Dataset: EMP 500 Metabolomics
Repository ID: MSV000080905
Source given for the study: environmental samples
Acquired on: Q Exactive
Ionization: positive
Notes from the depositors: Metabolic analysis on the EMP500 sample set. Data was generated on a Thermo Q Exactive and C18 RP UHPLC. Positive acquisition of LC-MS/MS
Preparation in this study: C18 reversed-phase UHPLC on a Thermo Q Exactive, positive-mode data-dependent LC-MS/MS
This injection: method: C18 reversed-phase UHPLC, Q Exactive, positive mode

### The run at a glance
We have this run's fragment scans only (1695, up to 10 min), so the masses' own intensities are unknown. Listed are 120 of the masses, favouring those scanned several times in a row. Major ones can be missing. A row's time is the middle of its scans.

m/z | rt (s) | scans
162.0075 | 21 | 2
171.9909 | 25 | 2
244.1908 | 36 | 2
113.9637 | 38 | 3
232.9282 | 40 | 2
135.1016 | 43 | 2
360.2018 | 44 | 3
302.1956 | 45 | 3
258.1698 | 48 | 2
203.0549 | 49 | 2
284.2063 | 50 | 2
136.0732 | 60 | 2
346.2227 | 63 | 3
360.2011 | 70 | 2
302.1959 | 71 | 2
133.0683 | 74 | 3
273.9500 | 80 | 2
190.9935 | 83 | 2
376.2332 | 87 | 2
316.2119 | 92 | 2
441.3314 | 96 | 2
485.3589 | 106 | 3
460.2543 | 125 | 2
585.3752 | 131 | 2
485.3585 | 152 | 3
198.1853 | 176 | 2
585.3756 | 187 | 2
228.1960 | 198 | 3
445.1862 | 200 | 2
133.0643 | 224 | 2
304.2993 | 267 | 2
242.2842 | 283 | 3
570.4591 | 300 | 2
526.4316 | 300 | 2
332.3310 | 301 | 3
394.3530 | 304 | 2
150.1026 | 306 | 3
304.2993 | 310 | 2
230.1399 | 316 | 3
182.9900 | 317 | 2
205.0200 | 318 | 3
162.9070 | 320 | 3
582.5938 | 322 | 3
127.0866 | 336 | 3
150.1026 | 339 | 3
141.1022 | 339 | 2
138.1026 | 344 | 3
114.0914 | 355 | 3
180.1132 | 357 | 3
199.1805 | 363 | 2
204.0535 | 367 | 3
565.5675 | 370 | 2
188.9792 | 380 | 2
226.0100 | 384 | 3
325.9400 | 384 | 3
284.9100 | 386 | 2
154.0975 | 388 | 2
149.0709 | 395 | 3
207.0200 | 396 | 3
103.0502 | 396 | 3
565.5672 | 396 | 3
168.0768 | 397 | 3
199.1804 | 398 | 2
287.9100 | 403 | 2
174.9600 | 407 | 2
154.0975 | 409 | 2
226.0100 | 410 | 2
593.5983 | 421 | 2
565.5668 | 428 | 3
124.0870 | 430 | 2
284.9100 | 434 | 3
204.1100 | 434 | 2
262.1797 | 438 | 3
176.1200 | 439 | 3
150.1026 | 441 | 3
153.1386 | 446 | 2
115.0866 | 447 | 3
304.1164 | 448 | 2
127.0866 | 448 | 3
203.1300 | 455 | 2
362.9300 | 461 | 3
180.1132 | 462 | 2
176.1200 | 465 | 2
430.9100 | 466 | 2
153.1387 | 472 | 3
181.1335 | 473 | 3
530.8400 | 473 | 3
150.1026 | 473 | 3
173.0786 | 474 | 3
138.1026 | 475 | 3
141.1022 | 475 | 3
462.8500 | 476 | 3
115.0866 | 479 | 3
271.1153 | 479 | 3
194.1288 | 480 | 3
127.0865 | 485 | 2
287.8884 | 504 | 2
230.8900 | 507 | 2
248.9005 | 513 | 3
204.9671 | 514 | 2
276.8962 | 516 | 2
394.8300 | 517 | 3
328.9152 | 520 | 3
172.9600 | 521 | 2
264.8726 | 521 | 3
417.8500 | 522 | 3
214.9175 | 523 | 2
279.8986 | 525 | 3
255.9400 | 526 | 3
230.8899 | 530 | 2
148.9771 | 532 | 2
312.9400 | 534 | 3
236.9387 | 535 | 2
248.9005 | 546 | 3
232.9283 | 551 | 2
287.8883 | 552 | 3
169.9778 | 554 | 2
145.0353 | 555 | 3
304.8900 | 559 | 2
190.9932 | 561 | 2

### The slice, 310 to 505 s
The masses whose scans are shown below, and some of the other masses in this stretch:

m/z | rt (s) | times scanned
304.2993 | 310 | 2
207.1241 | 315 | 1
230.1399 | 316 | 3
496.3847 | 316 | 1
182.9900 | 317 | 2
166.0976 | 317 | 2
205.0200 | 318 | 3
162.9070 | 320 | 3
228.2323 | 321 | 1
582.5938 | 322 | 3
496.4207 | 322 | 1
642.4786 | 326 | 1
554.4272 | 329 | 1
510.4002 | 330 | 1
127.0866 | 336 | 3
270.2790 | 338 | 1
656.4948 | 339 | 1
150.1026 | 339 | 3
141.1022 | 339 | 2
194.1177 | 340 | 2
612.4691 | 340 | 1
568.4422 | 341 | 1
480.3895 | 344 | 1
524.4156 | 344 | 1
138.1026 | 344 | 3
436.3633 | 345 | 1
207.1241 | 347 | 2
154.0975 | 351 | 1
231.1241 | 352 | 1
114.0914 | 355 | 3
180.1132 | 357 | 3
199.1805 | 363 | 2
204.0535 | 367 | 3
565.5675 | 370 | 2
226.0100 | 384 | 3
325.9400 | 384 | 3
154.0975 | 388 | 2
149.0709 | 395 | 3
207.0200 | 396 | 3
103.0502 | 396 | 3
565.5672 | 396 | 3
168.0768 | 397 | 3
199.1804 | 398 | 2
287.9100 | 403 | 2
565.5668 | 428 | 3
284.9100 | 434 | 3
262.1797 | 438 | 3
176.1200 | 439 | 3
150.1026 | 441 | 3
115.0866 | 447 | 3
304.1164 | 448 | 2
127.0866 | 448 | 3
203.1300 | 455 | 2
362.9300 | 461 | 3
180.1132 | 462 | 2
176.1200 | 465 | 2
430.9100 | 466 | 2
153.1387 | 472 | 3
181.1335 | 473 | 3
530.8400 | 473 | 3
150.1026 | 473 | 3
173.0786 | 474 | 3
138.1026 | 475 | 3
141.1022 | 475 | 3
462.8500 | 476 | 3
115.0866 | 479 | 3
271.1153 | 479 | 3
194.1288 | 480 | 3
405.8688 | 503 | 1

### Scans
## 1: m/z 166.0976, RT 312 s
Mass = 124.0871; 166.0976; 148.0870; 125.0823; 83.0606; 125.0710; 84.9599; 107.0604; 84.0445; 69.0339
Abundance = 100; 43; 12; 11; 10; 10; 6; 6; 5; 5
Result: The ion is C8H12N3O+.
Fragment ions:
m/z 69.0339 C4H5O+
m/z 83.0606 C4H7N2+
m/z 84.0445 C4H6NO+
m/z 107.0604 C6H7N2+
m/z 124.0871 C6H10N3+
m/z 125.0710 C6H9N2O+
m/z 148.0870 C8H10N3+
m/z 166.0976 C8H12N3O+ precursor

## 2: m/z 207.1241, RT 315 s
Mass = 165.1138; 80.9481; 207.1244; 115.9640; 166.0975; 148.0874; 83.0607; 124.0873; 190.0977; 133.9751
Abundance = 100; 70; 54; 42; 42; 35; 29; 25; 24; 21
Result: The ion is C10H15N4O+.
Fragment ions:
m/z 83.0607 C4H7N2+
m/z 124.0873 C6H10N3+
m/z 148.0874 C8H10N3+
m/z 165.1138 C8H13N4+
m/z 166.0975 C8H12N3O+
m/z 190.0977 C10H12N3O+
m/z 207.1244 C10H15N4O+ precursor

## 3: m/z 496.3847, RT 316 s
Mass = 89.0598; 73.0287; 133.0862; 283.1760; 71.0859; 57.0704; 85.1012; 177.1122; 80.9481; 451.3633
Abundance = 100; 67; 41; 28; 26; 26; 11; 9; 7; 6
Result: Ion C25H54NO8+, likely [M+NH4]+ of C25H50O8; structure open.
Fragment ions:
m/z 57.0704 C4H9+
m/z 71.0859 C5H11+
m/z 73.0287 C3H5O2+
m/z 85.1012 C6H13+
m/z 89.0598 C4H9O2+
m/z 133.0862 C6H13O3+
m/z 177.1122 C8H17O4+
m/z 283.1760 C12H27O7+
m/z 451.3633 C24H51O7+
Possible structures for C25H50O8 [M+NH4]+ (probability):
0.18 CCCCCCCCCCCCOCCOCCOCCOCCOCCOCCOC=O (in silico)
0.82 other

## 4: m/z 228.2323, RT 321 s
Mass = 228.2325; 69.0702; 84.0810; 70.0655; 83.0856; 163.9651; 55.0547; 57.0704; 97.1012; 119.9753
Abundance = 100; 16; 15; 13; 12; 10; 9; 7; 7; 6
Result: The ion is C14H30NO+.
Fragment ions:
m/z 55.0547 C4H7+
m/z 57.0704 C4H9+
m/z 69.0702 C5H9+
m/z 70.0655 C4H8N+
m/z 83.0856 C6H11+
m/z 84.0810 C5H10N+
m/z 97.1012 C7H13+
m/z 228.2325 C14H30NO+ precursor

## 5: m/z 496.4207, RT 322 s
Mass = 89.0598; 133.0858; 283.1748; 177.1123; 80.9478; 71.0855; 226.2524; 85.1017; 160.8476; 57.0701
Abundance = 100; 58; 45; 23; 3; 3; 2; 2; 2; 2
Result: Ion C26H58NO7+, likely [M+NH4]+ of C26H54O7; structure open. Class: Organooxygen compounds.
Fragment ions:
m/z 283.1748 C12H27O7+

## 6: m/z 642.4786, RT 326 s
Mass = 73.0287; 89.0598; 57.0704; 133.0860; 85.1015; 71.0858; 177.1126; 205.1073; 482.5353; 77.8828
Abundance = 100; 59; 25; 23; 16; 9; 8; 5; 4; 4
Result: Ion C32H68NO11+, likely [M+NH4]+ of C32H64O11; structure open.
Fragment ions:
m/z 57.0704 C4H9+
m/z 71.0858 C5H11+
m/z 73.0287 C3H5O2+
m/z 85.1015 C6H13+
m/z 89.0598 C4H9O2+
m/z 133.0860 C6H13O3+
m/z 177.1126 C8H17O4+
m/z 205.1073 C9H17O5+
Possible structures for C32H64O11 [M+NH4]+ (probability):
0.05 CCCCCCCCCCCCCOCCOCCOCCOCCOCCOCCOCCOCCOCCOC=O (in silico)
0.04 CCCCCCCCCCCCCC(=O)OCCOCCOCCOCCOCCOCCOCCOCCOCCO
0.04 CCCCCCCCCCCCOCCOCCOCCOCCOCCOCCOCCOCCOCCOC(C)=O
0.87 other

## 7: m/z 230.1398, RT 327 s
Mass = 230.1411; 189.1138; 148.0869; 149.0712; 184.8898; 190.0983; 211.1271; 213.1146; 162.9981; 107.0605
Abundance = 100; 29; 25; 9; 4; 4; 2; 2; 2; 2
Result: The ion is C12H16N5+.
Fragment ions:
m/z 107.0605 C6H7N2+
m/z 148.0869 C8H10N3+
m/z 189.1138 C10H13N4+
m/z 213.1146 C12H13N4+
m/z 230.1411 C12H16N5+ precursor

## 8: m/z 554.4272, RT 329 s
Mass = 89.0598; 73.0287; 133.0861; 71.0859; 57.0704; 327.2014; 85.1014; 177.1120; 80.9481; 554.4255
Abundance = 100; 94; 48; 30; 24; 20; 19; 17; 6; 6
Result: Ion C28H60NO9+, likely [M+NH4]+ of C28H56O9; structure open.
Fragment ions:
m/z 57.0704 C4H9+
m/z 71.0859 C5H11+
m/z 73.0287 C3H5O2+
m/z 85.1014 C6H13+
m/z 89.0598 C4H9O2+
m/z 133.0861 C6H13O3+
m/z 177.1120 C8H17O4+
m/z 327.2014 C14H31O8+
m/z 554.4255 C28H60NO9+ precursor
Possible structures for C28H56O9 [M+NH4]+ (probability):
0.25 CCCCCCCCCCCCCC(=O)OCCOCCOCCOCCOCCOCCOCCO
0.75 other

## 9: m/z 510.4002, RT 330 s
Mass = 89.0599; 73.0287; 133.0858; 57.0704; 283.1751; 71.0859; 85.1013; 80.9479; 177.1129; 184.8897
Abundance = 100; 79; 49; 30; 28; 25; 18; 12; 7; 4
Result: Ion C26H56NO8+, likely [M+NH4]+ of C26H52O8; structure open.
Fragment ions:
m/z 57.0704 C4H9+
m/z 71.0859 C5H11+
m/z 73.0287 C3H5O2+
m/z 85.1013 C6H13+
m/z 89.0599 C4H9O2+
m/z 133.0858 C6H13O3+
m/z 177.1129 C8H17O4+
m/z 283.1751 C12H27O7+
Possible structures for C26H52O8 [M+NH4]+ (probability):
0.05 CCCCCCCCCCCCCOCCOCCOCCOCCOCCOCCOC=O (in silico)
0.05 CCCCCCCCCCCCCC(=O)OCCOCCOCCOCCOCCOCCO
0.90 other

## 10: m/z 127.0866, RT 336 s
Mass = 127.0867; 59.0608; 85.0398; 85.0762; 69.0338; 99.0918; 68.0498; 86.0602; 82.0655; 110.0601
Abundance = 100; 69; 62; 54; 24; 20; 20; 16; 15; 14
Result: The ion is C6H11N2O+.
Fragment ions:
m/z 59.0608 C2H7N2+
m/z 68.0498 C4H6N+
m/z 69.0338 C4H5O+
m/z 82.0655 C5H8N+
m/z 85.0398 C3H5N2O+
m/z 85.0762 C4H9N2+
m/z 86.0602 C4H8NO+
m/z 99.0918 C5H11N2+
m/z 110.0601 C6H8NO+
m/z 127.0867 C6H11N2O+ precursor

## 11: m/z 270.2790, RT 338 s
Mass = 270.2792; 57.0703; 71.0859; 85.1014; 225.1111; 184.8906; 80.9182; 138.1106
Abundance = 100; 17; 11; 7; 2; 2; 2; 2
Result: The ion is C17H36NO+.
Fragment ions:
m/z 57.0703 C4H9+
m/z 71.0859 C5H11+
m/z 85.1014 C6H13+
m/z 270.2792 C17H36NO+ precursor

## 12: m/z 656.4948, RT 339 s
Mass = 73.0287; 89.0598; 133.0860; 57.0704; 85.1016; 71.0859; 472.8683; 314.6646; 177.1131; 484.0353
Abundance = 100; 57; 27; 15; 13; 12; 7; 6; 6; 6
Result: Ion C33H70NO11+, likely [M+NH4]+ of C33H66O11; structure open.
Fragment ions:
m/z 57.0704 C4H9+
m/z 71.0859 C5H11+
m/z 73.0287 C3H5O2+
m/z 85.1016 C6H13+
m/z 89.0598 C4H9O2+
m/z 133.0860 C6H13O3+
m/z 177.1131 C8H17O4+
Possible structures for C33H66O11 [M+NH4]+ (probability):
0.05 CCCCCCCCCCCCCOCCOCCOCCOCCOCCOCCOCCOCCOCCC(=O)OC
0.05 CCCCCCCCCCCCCOCCOCCOCCOCCOCCOCCOCCOCCOCCOC(C)=O
0.03 CCCCCCCCCCOCCOCCOCCOCCOCCOCCOCCOCCOCCC(=O)OC(C)(C)C
0.87 other

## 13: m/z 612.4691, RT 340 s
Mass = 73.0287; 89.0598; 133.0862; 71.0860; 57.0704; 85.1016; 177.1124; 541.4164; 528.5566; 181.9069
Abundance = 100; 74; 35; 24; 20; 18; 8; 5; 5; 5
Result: Ion C31H66NO10+, likely [M+NH4]+ of C31H62O10; structure open.
Fragment ions:
m/z 57.0704 C4H9+
m/z 71.0860 C5H11+
m/z 73.0287 C3H5O2+
m/z 85.1016 C6H13+
m/z 89.0598 C4H9O2+
m/z 133.0862 C6H13O3+
m/z 177.1124 C8H17O4+

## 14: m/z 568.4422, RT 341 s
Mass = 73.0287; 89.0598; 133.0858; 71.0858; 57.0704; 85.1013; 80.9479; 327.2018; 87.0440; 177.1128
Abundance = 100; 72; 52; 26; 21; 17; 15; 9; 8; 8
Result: Ion C29H62NO9+, likely [M+NH4]+ of C29H58O9; structure open.
Fragment ions:
m/z 57.0704 C4H9+
m/z 71.0858 C5H11+
m/z 73.0287 C3H5O2+
m/z 85.1013 C6H13+
m/z 87.0440 C4H7O2+
m/z 89.0598 C4H9O2+
m/z 133.0858 C6H13O3+
m/z 177.1128 C8H17O4+
m/z 327.2018 C14H31O8+

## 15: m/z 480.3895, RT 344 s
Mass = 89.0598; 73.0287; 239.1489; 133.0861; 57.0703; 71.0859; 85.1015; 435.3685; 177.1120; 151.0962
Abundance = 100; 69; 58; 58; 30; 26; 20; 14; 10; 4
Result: The ion is C25H54NO7+. Class: Carboxylic acids and derivatives.
Fragment ions:
m/z 57.0703 C4H9+
m/z 71.0859 C5H11+
m/z 73.0287 C3H5O2+
m/z 85.1015 C6H13+
m/z 239.1489 C10H23O6+
m/z 435.3685 C24H51O6+

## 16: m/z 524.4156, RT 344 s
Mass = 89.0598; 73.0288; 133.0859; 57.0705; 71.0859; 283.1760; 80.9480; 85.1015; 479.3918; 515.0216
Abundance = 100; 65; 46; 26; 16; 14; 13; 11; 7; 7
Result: Ion C27H58NO8+, likely [M+NH4]+ of C27H54O8; structure open.
Fragment ions:
m/z 57.0705 C4H9+
m/z 71.0859 C5H11+
m/z 73.0288 C3H5O2+
m/z 85.1015 C6H13+
m/z 283.1760 C12H27O7+
Possible structures for C27H54O8 [M+NH4]+ (probability):
0.14 CCCCCCCCCCCCCCOCCOCCOCCOCCOCCOCCOC=O (in silico)
0.86 other

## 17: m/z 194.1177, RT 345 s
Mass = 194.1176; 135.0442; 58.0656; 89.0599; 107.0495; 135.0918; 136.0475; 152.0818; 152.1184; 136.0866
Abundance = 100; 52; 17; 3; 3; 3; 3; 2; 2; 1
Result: The ion is C11H16NO2+.
Fragment ions:
m/z 58.0656 C3H8N+
m/z 107.0495 C7H7O+
m/z 135.0442 C8H7O2+
m/z 194.1176 C11H16NO2+ precursor
Possible structures for C11H16NO2 [M]+ (probability):
0.41 (4-carboxyphenyl)methyl-trimethylazanium, C[N+](C)(C)Cc1ccc(C(=O)O)cc1
0.59 other

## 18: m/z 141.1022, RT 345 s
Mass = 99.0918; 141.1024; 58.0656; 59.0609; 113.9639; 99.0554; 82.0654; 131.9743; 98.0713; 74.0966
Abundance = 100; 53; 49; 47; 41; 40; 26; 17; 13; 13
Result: Ion C7H13N2O+, likely [M+H]+ of C7H12N2O; structure open.
Fragment ions:
m/z 58.0656 C3H8N+
m/z 59.0609 C2H7N2+
m/z 74.0966 C4H12N+
m/z 82.0654 C5H8N+
m/z 99.0554 C4H7N2O+
m/z 99.0918 C5H11N2+
m/z 141.1024 C7H13N2O+ precursor

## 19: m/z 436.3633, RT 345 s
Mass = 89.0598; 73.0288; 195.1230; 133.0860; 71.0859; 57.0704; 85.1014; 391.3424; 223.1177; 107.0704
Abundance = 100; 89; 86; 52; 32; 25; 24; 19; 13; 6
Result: Ion C23H50NO6+, likely [M+NH4]+ of C23H46O6; structure open.
Fragment ions:
m/z 57.0704 C4H9+
m/z 71.0859 C5H11+
m/z 73.0288 C3H5O2+
m/z 85.1014 C6H13+
m/z 107.0704 C4H11O3+
m/z 195.1230 C8H19O5+
m/z 223.1177 C9H19O6+
m/z 391.3424 C22H47O5+
Possible structures for C23H46O6 [M+NH4]+ (probability):
0.21 CCCCCCCCCCCCCCOCCOCCOCCOCCOC=O (in silico)
0.79 other

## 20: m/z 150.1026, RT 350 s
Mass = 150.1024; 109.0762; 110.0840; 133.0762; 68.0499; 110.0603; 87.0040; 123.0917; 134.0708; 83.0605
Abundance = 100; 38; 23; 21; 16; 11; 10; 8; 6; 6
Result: The ion is C8H12N3+.
Fragment ions:
m/z 68.0499 C4H6N+
m/z 83.0605 C4H7N2+
m/z 109.0762 C6H9N2+
m/z 123.0917 C7H11N2+
m/z 133.0762 C8H9N2+
m/z 134.0708 C7H8N3+
m/z 150.1024 C8H12N3+ precursor

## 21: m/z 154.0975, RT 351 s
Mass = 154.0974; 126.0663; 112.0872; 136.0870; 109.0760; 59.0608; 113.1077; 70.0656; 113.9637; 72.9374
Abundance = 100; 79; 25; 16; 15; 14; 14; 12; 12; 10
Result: The ion is C7H12N3O+.
Fragment ions:
m/z 59.0608 C2H7N2+
m/z 70.0656 C4H8N+
m/z 109.0760 C6H9N2+
m/z 112.0872 C5H10N3+
m/z 126.0663 C5H8N3O+
m/z 136.0870 C7H10N3+
m/z 154.0974 C7H12N3O+ precursor

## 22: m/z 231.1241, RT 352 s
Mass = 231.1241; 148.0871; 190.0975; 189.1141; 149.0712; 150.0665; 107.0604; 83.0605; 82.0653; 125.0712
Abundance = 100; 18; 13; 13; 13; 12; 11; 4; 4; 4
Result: The ion is C12H15N4O+.
Fragment ions:
m/z 82.0653 C5H8N+
m/z 83.0605 C4H7N2+
m/z 107.0604 C6H7N2+
m/z 125.0712 C6H9N2O+
m/z 148.0871 C8H10N3+
m/z 149.0712 C8H9N2O+
m/z 150.0665 C7H8N3O+
m/z 189.1141 C10H13N4+
m/z 190.0975 C10H12N3O+
m/z 231.1241 C12H15N4O+ precursor

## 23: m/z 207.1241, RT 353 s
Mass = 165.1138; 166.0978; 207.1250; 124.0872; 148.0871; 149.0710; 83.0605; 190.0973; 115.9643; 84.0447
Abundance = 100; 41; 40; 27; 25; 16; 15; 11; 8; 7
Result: The ion is C10H15N4O+.
Fragment ions:
m/z 83.0605 C4H7N2+
m/z 84.0447 C4H6NO+
m/z 124.0872 C6H10N3+
m/z 148.0871 C8H10N3+
m/z 149.0710 C8H9N2O+
m/z 165.1138 C8H13N4+
m/z 166.0978 C8H12N3O+
m/z 190.0973 C10H12N3O+
m/z 207.1250 C10H15N4O+ precursor

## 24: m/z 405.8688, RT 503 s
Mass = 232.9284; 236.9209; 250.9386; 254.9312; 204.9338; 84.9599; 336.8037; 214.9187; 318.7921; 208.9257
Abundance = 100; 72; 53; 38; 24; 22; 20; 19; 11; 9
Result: Likely inorganic or metal-containing ion.

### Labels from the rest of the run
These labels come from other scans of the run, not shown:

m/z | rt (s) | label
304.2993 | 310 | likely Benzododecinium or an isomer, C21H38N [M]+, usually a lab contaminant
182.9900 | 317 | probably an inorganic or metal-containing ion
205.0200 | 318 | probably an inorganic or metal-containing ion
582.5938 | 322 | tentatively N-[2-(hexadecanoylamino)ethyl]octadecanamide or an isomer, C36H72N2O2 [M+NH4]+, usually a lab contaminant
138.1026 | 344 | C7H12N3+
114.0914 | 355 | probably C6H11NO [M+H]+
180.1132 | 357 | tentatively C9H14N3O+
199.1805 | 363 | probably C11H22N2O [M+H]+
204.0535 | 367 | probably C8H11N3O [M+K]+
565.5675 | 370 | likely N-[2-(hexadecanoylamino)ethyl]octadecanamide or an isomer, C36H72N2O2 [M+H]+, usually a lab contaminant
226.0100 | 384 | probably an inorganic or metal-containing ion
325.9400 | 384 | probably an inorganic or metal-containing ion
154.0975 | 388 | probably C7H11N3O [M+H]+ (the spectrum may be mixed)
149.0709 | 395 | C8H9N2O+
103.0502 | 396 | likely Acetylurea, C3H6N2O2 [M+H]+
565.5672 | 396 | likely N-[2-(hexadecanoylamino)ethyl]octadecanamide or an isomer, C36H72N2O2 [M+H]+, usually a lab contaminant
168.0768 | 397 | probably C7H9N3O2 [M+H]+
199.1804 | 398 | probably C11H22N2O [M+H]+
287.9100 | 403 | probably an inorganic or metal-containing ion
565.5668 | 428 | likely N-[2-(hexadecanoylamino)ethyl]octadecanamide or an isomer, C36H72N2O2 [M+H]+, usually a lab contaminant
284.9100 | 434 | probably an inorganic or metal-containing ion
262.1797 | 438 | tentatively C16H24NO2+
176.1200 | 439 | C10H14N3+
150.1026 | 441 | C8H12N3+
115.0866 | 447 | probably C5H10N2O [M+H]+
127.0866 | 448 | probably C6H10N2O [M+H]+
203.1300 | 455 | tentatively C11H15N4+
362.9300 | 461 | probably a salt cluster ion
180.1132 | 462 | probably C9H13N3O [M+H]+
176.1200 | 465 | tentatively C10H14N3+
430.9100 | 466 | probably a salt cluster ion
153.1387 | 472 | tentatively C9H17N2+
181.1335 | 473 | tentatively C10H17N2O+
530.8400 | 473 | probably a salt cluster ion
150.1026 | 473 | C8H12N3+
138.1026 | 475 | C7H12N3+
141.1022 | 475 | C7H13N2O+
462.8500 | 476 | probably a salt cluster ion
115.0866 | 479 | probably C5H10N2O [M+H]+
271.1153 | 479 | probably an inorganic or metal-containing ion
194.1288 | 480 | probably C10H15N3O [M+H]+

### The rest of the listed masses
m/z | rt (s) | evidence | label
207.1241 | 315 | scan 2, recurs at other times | C10H15N4O+ (perhaps background, or a peak's tail)
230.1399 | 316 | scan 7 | C12H16N5+
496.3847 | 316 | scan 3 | probably C25H50O8 [M+NH4]+
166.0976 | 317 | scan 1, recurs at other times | C8H12N3O+ (perhaps background, or a peak's tail)
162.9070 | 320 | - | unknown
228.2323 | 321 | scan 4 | C14H30NO+
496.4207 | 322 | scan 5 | probably C26H54O7 [M+NH4]+, in a PEG-type series, so probably a contaminant
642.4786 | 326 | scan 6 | probably C32H64O11 [M+NH4]+
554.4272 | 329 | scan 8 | probably C28H56O9 [M+NH4]+
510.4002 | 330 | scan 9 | probably C26H52O8 [M+NH4]+
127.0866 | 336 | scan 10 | C6H11N2O+
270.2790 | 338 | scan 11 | C17H36NO+
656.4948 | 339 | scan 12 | probably C33H66O11 [M+NH4]+, in a PEG-type series, so probably a contaminant
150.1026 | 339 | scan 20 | C8H12N3+
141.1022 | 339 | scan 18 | probably C7H12N2O [M+H]+
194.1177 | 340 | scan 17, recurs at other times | C11H16NO2+ (perhaps background, or a peak's tail)
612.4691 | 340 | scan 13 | probably C31H62O10 [M+NH4]+, in a PEG-type series, so probably a contaminant
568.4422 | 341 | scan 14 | probably C29H58O9 [M+NH4]+, in a PEG-type series, so probably a contaminant
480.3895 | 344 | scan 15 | C25H54NO7+, in a PEG-type series, so probably a contaminant
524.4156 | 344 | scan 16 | probably C27H54O8 [M+NH4]+, in a PEG-type series, so probably a contaminant
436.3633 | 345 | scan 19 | probably C23H46O6 [M+NH4]+, in a PEG-type series, so probably a contaminant
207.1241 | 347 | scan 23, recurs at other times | C10H15N4O+ (perhaps background, or a peak's tail)
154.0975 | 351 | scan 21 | C7H12N3O+
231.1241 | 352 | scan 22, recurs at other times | C12H15N4O+ (perhaps background, or a peak's tail)
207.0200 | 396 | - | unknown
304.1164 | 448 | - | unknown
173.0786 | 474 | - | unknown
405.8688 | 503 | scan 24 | probably an inorganic or metal-containing ion